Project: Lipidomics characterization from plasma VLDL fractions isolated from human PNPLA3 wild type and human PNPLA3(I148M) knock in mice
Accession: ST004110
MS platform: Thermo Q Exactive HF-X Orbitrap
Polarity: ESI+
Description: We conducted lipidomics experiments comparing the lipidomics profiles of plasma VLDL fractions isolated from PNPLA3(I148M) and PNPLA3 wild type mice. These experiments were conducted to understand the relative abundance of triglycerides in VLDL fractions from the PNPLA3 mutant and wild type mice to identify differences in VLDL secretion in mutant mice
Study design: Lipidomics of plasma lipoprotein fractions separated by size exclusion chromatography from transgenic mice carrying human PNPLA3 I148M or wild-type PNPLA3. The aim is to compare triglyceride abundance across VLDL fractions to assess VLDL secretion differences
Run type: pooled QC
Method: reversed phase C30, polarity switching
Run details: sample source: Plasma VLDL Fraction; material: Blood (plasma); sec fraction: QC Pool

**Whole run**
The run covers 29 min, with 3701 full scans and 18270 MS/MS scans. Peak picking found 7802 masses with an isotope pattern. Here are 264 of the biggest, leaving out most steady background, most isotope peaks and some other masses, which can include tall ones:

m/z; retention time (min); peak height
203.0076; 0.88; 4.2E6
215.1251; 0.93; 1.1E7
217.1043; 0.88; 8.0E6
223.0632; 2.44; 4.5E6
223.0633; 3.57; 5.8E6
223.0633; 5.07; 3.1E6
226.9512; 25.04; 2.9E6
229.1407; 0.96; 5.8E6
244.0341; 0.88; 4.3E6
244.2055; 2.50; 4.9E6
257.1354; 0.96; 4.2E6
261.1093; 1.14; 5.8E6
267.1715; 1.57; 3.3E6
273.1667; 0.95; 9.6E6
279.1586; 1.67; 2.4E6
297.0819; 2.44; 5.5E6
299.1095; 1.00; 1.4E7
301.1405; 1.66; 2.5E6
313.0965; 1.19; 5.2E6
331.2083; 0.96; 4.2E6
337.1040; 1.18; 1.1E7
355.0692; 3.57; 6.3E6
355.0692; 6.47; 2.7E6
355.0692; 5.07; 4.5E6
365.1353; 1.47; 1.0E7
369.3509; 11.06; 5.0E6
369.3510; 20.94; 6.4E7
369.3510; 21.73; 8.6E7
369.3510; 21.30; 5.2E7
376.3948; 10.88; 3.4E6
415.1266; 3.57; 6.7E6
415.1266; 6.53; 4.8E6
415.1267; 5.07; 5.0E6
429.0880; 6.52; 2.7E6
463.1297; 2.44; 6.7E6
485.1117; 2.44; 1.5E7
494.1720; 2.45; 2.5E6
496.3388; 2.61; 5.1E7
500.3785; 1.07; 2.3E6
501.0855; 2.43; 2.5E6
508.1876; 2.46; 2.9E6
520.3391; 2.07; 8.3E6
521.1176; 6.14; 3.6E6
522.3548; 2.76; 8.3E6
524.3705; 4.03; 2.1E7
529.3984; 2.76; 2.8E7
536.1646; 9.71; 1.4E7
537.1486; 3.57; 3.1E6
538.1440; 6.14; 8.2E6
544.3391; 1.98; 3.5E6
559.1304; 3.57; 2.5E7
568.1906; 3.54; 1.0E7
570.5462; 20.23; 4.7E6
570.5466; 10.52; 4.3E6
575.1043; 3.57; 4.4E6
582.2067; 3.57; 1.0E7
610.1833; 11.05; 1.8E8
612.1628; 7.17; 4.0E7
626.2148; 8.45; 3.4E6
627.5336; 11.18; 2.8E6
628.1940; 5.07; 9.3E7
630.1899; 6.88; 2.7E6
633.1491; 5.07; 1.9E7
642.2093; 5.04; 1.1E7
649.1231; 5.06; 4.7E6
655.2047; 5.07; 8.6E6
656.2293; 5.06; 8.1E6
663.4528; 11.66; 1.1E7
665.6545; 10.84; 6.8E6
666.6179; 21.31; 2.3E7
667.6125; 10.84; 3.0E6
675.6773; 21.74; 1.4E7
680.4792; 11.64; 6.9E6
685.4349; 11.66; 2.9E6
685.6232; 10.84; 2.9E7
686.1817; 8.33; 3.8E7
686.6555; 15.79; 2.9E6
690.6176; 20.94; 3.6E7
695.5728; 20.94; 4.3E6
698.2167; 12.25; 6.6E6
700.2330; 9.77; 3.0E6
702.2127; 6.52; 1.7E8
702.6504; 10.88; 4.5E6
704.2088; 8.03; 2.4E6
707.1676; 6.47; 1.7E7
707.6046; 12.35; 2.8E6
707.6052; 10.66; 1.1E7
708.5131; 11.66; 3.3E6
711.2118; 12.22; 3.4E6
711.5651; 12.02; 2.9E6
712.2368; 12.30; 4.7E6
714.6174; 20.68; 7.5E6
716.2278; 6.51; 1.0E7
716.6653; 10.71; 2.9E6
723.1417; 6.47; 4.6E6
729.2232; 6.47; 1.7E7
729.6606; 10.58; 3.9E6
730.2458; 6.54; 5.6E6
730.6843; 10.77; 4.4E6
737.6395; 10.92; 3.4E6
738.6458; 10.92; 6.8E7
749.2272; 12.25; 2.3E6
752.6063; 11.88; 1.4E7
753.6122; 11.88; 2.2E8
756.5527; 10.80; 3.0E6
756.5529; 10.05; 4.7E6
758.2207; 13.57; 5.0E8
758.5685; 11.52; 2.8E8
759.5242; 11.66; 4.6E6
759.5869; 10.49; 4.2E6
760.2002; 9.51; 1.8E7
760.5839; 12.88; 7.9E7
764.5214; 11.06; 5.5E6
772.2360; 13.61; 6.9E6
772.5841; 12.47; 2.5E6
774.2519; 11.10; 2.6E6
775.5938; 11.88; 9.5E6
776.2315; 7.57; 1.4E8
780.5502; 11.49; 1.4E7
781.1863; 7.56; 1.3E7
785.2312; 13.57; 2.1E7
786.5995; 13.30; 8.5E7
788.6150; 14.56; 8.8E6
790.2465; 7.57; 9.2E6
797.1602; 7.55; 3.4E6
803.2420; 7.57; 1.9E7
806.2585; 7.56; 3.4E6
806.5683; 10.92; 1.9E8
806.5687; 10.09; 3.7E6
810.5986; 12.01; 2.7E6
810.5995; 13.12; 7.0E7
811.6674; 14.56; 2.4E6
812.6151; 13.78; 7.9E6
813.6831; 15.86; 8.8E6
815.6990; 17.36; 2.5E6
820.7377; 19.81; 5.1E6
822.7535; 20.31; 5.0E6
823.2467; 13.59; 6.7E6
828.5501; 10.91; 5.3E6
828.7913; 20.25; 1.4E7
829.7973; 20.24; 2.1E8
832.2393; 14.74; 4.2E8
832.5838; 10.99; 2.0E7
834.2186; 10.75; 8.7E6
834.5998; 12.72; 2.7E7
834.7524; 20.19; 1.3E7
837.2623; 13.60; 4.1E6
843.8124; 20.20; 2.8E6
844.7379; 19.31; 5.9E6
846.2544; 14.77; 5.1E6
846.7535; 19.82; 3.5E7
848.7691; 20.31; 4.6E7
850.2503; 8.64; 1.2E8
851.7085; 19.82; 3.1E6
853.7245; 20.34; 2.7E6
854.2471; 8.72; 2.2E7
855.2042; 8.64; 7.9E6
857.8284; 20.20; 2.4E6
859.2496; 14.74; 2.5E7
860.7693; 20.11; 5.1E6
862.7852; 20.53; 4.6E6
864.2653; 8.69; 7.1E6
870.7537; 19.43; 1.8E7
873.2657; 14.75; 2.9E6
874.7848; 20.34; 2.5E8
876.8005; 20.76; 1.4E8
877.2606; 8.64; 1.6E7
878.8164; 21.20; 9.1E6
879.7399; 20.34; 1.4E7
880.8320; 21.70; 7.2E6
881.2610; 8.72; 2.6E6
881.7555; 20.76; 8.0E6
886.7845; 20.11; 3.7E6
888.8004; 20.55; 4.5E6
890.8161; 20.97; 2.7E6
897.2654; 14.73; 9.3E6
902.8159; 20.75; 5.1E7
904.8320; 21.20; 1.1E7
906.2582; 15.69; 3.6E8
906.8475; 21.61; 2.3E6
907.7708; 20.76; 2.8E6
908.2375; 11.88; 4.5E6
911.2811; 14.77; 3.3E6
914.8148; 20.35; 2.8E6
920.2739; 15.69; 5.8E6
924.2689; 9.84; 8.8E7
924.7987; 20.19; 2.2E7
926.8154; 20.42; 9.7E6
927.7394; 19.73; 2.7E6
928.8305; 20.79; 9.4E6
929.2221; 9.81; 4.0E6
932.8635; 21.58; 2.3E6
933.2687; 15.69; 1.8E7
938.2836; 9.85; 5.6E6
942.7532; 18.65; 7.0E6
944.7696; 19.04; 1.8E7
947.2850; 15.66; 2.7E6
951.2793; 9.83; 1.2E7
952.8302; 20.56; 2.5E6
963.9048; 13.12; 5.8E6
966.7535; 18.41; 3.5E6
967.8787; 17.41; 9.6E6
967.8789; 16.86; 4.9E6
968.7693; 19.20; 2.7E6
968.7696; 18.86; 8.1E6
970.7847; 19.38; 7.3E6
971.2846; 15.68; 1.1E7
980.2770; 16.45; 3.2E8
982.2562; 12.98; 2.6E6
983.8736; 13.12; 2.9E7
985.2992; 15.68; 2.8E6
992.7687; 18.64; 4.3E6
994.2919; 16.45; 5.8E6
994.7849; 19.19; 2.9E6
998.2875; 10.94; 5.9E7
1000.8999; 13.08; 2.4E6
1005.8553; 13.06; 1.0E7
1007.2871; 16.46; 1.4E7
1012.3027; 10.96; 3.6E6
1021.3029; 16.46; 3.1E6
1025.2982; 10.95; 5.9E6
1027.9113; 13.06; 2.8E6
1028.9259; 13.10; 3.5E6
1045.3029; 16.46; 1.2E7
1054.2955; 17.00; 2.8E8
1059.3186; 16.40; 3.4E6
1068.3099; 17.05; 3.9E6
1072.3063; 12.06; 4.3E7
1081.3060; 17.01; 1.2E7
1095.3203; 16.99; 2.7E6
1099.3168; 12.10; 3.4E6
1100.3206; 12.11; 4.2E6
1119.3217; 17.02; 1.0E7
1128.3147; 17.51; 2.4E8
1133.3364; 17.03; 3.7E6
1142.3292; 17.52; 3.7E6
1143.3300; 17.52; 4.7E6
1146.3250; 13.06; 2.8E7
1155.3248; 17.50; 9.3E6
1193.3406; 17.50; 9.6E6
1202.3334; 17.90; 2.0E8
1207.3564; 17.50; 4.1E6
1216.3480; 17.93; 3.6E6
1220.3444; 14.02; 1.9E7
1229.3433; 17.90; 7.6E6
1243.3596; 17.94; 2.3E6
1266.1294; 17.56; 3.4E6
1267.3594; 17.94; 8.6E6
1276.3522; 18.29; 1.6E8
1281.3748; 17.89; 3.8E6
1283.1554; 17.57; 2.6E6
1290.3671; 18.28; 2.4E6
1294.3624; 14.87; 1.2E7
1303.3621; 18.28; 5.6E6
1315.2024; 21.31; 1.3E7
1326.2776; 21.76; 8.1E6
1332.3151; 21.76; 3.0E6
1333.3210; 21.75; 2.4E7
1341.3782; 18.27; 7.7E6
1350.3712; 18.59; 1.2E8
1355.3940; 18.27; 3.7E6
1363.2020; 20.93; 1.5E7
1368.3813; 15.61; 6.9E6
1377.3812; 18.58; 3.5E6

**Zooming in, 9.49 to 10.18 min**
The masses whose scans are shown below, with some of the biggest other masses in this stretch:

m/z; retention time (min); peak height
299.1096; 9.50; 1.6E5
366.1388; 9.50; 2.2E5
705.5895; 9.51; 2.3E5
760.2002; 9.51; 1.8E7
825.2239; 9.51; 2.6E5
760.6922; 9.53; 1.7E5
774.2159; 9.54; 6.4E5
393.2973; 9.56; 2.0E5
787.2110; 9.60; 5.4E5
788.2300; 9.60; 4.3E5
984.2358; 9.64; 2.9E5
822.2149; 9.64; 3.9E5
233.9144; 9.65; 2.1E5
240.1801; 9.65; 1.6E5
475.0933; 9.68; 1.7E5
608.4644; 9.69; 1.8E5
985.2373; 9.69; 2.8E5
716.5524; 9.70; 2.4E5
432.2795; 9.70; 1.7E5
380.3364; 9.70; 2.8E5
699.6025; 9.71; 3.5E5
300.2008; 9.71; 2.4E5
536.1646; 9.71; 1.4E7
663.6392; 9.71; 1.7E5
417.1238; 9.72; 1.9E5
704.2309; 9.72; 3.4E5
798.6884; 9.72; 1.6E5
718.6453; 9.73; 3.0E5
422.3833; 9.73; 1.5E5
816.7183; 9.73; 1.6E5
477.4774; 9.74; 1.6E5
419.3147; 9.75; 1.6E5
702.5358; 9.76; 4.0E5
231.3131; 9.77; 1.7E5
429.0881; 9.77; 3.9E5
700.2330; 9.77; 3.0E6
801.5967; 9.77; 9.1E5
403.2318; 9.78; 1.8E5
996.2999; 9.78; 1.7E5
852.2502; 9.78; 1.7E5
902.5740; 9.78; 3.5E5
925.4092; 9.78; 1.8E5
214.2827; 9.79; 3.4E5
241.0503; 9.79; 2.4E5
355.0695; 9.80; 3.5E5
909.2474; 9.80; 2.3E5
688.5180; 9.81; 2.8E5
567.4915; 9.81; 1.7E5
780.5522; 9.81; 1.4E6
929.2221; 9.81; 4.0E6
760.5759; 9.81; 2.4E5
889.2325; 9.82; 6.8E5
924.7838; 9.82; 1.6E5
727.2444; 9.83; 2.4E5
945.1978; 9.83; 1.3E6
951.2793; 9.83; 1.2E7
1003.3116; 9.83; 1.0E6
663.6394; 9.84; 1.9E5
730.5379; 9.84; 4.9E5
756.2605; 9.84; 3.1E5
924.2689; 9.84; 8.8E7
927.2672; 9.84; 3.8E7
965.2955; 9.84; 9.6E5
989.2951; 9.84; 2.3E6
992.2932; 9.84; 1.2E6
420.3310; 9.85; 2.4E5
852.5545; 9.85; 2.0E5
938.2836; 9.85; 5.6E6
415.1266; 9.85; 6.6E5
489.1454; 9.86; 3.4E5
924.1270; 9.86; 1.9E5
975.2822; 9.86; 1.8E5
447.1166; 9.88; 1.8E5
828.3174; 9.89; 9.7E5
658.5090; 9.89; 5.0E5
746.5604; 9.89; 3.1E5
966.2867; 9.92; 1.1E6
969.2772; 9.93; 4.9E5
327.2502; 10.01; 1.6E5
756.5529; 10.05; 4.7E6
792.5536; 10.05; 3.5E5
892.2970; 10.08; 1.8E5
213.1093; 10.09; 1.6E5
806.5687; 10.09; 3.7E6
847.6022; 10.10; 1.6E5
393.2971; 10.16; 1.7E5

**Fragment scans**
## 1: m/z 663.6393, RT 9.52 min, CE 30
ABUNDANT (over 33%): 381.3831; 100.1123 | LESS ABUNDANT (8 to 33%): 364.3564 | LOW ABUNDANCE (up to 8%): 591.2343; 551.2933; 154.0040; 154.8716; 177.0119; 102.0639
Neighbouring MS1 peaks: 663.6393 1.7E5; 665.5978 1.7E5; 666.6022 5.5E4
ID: Likely formula C42H82N2O3 ([M+H]+, ion C42H83N2O3+). Class: Fatty Acyls.
Peak formulas, by exact mass:
- 100.1123 C6H14N+
- 381.3831 C24H49N2O+

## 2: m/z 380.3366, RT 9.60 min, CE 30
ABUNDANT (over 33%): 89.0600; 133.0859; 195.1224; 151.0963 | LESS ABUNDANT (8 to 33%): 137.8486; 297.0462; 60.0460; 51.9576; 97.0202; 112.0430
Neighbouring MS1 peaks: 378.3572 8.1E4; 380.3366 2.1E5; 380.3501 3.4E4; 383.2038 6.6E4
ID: Likely 3,6,9,12-Tetraoxatetracosan-1-ol, CCCCCCCCCCCCOCCOCCOCCOCCO or a close isomer (C20H42O5, [M+NH4]+).
Peak formulas, by exact mass:
- 151.0963 C6H15O4+
- 195.1224 C8H19O5+

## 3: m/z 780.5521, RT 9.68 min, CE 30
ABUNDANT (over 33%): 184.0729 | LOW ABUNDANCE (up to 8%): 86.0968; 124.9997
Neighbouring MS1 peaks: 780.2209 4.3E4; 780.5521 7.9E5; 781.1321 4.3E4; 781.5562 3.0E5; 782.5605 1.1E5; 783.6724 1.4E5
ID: Likely formula C44H78NO8P ([M+H]+, ion C44H79NO8P+). Class: Glycerophospholipids.
Peak formulas, by exact mass:
- 86.0968 C5H12N+
- 184.0729 C5H15NO4P+

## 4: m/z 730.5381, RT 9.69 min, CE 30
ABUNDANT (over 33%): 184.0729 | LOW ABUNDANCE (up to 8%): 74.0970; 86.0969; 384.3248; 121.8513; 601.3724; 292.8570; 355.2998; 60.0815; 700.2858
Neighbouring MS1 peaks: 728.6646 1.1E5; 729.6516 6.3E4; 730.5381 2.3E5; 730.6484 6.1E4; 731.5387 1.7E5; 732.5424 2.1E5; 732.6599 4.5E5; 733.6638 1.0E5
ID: Level 3: PC 32:2 | C40H76NO8P | [M+H]+.
Peak formulas, by exact mass:
- 74.0970 C4H12N+
- 86.0969 C5H12N+
- 184.0729 C5H15NO4P+

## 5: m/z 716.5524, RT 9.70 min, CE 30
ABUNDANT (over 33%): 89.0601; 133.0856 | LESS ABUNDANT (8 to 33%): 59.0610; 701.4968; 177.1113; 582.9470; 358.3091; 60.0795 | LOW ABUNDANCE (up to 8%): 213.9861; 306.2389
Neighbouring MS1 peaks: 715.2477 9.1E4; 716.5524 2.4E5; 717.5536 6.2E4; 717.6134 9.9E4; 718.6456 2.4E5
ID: Best ion formula, uncertain: C36H78NO12+. A better scan would help confirm this.
Peak formulas, by exact mass:
- 89.0601 C4H9O2+
- 133.0856 C6H13O3+
- 177.1113 C8H17O4+

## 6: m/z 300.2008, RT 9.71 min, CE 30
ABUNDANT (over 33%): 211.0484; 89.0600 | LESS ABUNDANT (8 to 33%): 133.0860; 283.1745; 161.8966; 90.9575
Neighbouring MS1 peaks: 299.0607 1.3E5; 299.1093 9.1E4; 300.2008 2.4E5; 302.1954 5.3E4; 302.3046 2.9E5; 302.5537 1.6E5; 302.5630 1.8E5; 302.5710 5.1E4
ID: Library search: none. No formula scored well. Precursor loses NH3 to 283.1745. By mass alone: 89.0600 C4H9O2+. Possible markers: 89.0600 (polyethylene glycol unit).

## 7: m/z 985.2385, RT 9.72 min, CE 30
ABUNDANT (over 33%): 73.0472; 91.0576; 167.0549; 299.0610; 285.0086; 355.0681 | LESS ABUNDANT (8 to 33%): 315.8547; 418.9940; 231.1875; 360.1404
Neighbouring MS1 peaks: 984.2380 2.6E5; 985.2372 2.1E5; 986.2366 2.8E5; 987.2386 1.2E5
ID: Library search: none. No formula scored well.

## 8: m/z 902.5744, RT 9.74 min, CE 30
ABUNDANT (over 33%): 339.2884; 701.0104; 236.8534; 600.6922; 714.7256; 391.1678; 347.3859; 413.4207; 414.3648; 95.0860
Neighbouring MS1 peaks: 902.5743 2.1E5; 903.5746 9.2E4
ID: Best ion formula, uncertain: C47H85NO13P+.

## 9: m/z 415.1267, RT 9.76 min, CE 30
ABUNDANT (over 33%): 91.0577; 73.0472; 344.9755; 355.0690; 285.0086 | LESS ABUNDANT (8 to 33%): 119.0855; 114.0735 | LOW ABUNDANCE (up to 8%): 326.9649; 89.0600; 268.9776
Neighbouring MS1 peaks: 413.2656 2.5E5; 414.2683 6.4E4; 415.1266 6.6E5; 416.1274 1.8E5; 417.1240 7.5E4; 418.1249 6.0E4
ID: Likely siloxane background ion.

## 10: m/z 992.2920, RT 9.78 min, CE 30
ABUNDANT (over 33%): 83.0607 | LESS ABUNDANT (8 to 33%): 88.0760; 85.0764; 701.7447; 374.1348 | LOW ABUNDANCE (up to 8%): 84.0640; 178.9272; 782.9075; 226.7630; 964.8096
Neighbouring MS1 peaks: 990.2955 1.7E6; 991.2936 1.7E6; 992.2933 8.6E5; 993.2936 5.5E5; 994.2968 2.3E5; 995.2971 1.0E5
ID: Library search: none. No formula scored well. By mass alone: 88.0760 C4H10NO+, 85.0764 C4H9N2+, 83.0607 C4H7N2+.

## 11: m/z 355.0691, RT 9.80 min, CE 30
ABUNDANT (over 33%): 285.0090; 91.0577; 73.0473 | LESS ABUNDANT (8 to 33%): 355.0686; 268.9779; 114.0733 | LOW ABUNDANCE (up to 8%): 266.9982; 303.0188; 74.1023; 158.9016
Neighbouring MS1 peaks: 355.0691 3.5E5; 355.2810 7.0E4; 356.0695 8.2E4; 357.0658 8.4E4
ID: Likely siloxane background ion.

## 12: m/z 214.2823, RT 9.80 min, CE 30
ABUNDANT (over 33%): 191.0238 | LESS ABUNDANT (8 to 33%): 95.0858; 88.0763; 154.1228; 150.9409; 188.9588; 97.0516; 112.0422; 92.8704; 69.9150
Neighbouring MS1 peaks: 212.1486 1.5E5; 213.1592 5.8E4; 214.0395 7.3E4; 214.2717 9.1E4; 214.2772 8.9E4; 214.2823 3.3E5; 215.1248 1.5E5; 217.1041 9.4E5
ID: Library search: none. No formula scored well.

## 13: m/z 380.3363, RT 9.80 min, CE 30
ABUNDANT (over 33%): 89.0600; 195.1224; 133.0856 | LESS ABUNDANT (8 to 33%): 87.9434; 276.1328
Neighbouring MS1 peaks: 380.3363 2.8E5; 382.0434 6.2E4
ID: Tentatively 3,6,9,12-Tetraoxatetracosan-1-ol, CCCCCCCCCCCCOCCOCCOCCOCCO or a related isomer (C20H42O5, [M+NH4]+). Class: Organooxygen compounds.
Peak formulas, by exact mass:
- 195.1224 C8H19O5+

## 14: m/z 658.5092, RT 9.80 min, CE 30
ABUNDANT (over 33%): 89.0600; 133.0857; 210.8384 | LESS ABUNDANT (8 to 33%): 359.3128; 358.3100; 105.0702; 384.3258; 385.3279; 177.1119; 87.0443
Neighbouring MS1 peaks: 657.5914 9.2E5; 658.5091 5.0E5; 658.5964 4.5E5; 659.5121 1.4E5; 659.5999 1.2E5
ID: Likely formula C33H68O11 ([M+NH4]+, ion C33H72NO11+).
Chance of each structure for C33H68O11 [M+NH4]+:
- C13-Alcohol-10-ethoxylate, CCCCCCCCCCCCCOCCOCCOCCOCCOCCOCCOCCOCCOCCOCCO 37%
- not listed 63%
Peak formulas, by exact mass:
- 87.0443 C4H7O2+
- 89.0600 C4H9O2+
- 105.0702 C8H9+
- 133.0857 C6H13O3+
- 177.1119 C8H17O4+
- 358.3100 C24H40NO+

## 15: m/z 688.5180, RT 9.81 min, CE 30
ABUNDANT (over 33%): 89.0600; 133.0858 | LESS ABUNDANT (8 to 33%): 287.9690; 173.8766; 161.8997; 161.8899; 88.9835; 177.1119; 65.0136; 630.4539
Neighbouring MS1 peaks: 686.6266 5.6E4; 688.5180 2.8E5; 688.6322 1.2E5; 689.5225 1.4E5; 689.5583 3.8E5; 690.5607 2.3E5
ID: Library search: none. No formula scored well. By mass alone: 133.0858 C6H13O3+, 89.0600 C4H9O2+. Possible markers: 133.0858 (polyethylene glycol unit), 89.0600 (polyethylene glycol unit).

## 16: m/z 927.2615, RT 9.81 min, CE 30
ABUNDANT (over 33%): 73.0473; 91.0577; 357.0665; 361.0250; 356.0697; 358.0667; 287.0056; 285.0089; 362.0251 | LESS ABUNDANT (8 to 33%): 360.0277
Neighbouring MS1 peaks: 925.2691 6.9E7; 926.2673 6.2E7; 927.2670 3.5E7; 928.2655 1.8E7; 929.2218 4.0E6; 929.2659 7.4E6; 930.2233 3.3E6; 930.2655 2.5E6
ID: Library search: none. No formula scored well.

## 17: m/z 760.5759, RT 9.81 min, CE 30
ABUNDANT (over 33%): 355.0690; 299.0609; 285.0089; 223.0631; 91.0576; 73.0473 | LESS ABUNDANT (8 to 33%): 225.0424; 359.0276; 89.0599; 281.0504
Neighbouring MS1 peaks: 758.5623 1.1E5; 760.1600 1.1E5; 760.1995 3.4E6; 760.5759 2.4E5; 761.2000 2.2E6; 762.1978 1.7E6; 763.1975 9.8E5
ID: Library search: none. No formula scored well. By mass alone: 89.0599 C4H9O2+. The spectrum may be mixed.

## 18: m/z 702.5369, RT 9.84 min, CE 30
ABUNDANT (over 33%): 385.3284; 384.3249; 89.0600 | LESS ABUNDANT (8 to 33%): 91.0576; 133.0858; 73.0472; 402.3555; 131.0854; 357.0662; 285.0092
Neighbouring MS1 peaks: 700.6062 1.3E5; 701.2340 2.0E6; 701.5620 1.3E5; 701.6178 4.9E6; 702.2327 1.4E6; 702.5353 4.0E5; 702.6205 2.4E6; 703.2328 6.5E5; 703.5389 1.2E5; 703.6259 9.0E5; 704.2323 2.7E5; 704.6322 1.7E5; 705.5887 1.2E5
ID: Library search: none. No formula scored well. By mass alone: 133.0858 C6H13O3+, 131.0854 C10H11+, 89.0600 C4H9O2+. Possible markers: 133.0858 (polyethylene glycol unit), 89.0600 (polyethylene glycol unit). The spectrum may be mixed.

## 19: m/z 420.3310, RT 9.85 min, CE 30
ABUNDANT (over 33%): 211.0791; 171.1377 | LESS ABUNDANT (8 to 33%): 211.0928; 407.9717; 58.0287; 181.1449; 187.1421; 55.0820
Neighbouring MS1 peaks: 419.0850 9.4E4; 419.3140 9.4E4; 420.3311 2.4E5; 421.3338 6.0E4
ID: Best ion formula, uncertain: C22H46NO6+. Much of the strong signal is not assigned to this ion.

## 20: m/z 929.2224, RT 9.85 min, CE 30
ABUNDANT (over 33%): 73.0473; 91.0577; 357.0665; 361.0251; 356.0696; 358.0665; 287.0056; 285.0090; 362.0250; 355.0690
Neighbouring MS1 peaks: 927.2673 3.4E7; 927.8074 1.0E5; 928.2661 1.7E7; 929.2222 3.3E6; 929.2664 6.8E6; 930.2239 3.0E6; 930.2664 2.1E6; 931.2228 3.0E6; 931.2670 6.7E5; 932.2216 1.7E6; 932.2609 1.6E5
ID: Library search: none. No formula scored well. The spectrum may be mixed.

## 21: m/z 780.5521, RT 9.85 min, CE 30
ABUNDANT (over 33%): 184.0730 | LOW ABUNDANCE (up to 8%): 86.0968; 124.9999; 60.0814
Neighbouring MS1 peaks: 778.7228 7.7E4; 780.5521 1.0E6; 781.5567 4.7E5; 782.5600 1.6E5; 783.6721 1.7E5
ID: Likely formula C44H78NO8P ([M+H]+, ion C44H79NO8P+). Class: Glycerophospholipids.
Peak formulas, by exact mass:
- 86.0968 C5H12N+
- 184.0730 C5H15NO4P+

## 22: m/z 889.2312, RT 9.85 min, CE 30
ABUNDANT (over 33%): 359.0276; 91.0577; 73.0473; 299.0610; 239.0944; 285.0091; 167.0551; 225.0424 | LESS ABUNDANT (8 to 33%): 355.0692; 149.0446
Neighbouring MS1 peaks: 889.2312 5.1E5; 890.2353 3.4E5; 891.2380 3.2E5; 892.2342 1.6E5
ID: Likely siloxane background ion.

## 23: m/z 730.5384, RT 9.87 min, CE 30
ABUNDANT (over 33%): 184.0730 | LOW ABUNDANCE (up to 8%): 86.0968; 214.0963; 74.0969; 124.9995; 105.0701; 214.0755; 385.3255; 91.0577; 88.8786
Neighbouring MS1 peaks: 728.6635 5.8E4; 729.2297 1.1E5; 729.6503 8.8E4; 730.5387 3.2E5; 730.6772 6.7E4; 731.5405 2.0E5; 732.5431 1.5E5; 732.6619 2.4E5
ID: Level 3: PC 32:2 | C40H76NO8P | [M+H]+. Only the total of carbons and double bonds is known.
Peak formulas, by exact mass:
- 86.0968 C5H12N+
- 184.0730 C5H15NO4P+

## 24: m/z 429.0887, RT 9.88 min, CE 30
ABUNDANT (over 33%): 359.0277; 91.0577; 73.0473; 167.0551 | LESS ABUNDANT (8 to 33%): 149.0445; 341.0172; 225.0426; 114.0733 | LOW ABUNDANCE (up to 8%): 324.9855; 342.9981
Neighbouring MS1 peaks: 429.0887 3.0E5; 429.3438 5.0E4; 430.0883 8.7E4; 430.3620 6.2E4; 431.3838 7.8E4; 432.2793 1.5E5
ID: Likely siloxane background ion.

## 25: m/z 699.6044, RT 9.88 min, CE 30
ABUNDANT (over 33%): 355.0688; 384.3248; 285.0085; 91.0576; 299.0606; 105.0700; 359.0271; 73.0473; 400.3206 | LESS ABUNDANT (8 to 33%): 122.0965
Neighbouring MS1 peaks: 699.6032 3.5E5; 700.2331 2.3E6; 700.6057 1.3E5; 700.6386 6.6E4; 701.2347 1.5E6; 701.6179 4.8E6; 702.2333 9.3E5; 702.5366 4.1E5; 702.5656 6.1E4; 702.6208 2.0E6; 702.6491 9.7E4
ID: Likely siloxane background ion.

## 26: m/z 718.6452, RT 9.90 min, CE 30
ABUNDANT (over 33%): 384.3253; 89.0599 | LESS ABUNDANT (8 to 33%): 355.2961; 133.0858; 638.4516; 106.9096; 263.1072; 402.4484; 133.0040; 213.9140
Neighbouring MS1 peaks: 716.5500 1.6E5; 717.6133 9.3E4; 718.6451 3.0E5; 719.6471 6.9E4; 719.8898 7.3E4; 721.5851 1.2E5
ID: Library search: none. No formula scored well. By mass alone: 133.0858 C6H13O3+, 89.0599 C4H9O2+. Possible markers: 133.0858 (polyethylene glycol unit), 89.0599 (polyethylene glycol unit).

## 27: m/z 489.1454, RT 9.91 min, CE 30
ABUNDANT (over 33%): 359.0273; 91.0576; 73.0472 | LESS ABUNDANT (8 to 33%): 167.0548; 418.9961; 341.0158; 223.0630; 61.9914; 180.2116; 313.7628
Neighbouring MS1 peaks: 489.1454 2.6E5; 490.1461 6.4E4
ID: Likely siloxane background ion.

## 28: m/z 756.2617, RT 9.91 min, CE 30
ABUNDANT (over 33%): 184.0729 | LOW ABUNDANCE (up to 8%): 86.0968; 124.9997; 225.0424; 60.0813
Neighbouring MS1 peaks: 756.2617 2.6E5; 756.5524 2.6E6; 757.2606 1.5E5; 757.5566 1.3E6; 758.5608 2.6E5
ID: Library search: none. Candidate ion formulas, none certain: C34H47NO16P+ 0.26; C39H43NNaO13+ 0.19. By mass alone: 86.0968 C5H12N+. The spectrum may be mixed.

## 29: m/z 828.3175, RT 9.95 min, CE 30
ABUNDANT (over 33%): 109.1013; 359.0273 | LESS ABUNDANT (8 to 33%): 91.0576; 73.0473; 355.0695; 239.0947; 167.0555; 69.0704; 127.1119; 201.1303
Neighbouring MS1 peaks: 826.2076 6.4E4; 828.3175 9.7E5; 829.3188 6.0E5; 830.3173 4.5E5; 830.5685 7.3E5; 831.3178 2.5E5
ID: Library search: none. No formula scored well. By mass alone: 127.1119 C8H15O+, 109.1013 C8H13+, 69.0704 C5H9+.

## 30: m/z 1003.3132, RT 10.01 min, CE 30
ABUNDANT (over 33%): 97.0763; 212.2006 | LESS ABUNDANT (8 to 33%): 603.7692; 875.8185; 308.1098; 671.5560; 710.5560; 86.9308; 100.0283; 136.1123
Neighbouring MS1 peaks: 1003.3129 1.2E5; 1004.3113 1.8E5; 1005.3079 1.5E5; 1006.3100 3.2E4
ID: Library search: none. No formula scored well. By mass alone: 136.1123 C9H14N+, 97.0763 C5H9N2+.

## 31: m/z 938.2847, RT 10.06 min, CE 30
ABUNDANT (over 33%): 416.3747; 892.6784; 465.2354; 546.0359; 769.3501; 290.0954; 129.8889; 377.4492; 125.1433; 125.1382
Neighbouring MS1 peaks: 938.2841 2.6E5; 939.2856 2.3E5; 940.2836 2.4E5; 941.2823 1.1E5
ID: Likely siloxane background ion. A better scan would help confirm this.

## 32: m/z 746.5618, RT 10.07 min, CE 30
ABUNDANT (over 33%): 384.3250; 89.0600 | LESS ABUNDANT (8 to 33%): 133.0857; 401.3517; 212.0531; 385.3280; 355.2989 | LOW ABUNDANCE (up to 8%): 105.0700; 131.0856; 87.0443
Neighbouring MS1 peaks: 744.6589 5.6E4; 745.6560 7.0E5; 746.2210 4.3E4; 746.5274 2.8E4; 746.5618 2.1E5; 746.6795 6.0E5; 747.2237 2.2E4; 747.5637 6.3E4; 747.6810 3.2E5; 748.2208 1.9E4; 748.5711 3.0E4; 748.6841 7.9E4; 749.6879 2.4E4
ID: Best ion formula, uncertain: C37H80NO13+. The call may need more than this one scan. The spectrum may be mixed.
Chance of each structure for C37H76O13 [M+NH4]+:
- CCCCCCCCCCCCCOCCOCCOCCOCCOCCOCCOCCOCCOCCOCCOCCOCCO 20%
- not listed 80%
Peak formulas, by exact mass:
- 87.0443 C4H7O2+
- 89.0600 C4H9O2+
- 105.0700 C8H9+
- 131.0856 C10H11+
- 133.0857 C6H13O3+
- 355.2989 C25H39O+

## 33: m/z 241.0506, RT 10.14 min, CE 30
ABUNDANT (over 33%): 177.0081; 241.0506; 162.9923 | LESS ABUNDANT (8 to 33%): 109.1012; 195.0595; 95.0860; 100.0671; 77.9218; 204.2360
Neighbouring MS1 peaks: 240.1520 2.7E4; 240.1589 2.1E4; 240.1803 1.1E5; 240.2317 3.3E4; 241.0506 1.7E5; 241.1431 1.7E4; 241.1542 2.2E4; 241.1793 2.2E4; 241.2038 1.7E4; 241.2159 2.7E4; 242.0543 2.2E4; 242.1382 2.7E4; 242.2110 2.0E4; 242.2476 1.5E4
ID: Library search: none. No formula scored well.

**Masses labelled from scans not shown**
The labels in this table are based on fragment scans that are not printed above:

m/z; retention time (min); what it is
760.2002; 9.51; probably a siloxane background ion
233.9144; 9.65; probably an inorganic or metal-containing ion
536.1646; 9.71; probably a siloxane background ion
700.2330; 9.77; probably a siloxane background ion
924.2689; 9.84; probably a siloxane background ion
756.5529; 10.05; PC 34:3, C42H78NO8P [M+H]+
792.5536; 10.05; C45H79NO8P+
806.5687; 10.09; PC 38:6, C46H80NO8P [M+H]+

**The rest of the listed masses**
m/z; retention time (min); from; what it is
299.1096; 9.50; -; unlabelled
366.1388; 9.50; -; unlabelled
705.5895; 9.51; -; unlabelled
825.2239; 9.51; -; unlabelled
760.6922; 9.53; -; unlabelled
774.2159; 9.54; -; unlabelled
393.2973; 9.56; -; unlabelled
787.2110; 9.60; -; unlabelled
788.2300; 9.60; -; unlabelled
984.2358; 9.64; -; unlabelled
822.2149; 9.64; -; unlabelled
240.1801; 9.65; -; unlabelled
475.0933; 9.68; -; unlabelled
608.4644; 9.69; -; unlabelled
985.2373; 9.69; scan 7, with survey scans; probably an isotope peak of 984.2358
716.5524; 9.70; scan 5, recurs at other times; tentatively C36H78NO12+ (perhaps background, or a peak's tail)
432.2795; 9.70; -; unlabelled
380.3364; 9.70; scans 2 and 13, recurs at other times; likely 3,6,9,12-Tetraoxatetracosan-1-ol or an isomer, C20H42O5 [M+NH4]+, usually a lab contaminant (perhaps background, or a peak's tail)
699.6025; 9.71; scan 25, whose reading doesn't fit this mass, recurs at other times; unlabelled (perhaps background, or a peak's tail)
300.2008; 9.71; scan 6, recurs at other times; unlabelled (perhaps background, or a peak's tail)
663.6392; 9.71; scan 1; probably C42H82N2O3 [M+H]+
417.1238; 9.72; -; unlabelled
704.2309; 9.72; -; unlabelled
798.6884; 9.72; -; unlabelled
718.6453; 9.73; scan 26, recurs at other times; unlabelled (perhaps background, or a peak's tail)
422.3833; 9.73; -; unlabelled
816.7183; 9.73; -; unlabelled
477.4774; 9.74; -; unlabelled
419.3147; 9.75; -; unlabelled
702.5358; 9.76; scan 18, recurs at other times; unlabelled (perhaps background, or a peak's tail)
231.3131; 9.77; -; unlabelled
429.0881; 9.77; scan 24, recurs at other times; probably a siloxane background ion (perhaps background, or a peak's tail)
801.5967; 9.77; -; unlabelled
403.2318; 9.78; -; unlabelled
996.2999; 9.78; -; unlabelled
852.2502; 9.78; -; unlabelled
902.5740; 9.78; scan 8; tentatively C47H85NO13P+
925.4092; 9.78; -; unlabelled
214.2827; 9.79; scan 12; unlabelled
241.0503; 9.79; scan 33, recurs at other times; unlabelled (perhaps background, or a peak's tail)
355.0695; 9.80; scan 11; probably a siloxane background ion
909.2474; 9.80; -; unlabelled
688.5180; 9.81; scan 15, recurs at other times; unlabelled (perhaps background, or a peak's tail)
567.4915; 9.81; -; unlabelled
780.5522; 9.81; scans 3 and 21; probably C44H78NO8P [M+H]+
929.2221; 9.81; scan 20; unlabelled
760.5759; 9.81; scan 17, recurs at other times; unlabelled (perhaps background, or a peak's tail)
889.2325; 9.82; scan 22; probably a siloxane background ion
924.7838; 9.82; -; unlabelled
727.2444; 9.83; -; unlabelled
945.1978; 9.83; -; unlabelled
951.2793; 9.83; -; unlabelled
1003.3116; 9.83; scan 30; unlabelled
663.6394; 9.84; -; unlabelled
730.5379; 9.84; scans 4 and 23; PC 32:2, C40H76NO8P [M+H]+
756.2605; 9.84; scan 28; unlabelled
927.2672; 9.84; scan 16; unlabelled
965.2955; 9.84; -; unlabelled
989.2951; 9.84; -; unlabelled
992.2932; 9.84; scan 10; unlabelled
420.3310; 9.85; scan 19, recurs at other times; tentatively C22H46NO6+ (the spectrum may be mixed) (perhaps background, or a peak's tail)
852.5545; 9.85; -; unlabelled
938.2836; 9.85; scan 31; probably a siloxane background ion
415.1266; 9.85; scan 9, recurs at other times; probably a siloxane background ion (perhaps background, or a peak's tail)
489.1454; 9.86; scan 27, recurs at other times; probably a siloxane background ion (perhaps background, or a peak's tail)
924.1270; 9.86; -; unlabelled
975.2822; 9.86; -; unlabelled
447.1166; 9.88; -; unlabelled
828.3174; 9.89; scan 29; unlabelled
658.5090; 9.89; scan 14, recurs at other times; probably C33H68O11 [M+NH4]+ (perhaps background, or a peak's tail)
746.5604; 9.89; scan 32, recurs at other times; tentatively C37H80NO13+ (the spectrum may be mixed) (perhaps background, or a peak's tail)
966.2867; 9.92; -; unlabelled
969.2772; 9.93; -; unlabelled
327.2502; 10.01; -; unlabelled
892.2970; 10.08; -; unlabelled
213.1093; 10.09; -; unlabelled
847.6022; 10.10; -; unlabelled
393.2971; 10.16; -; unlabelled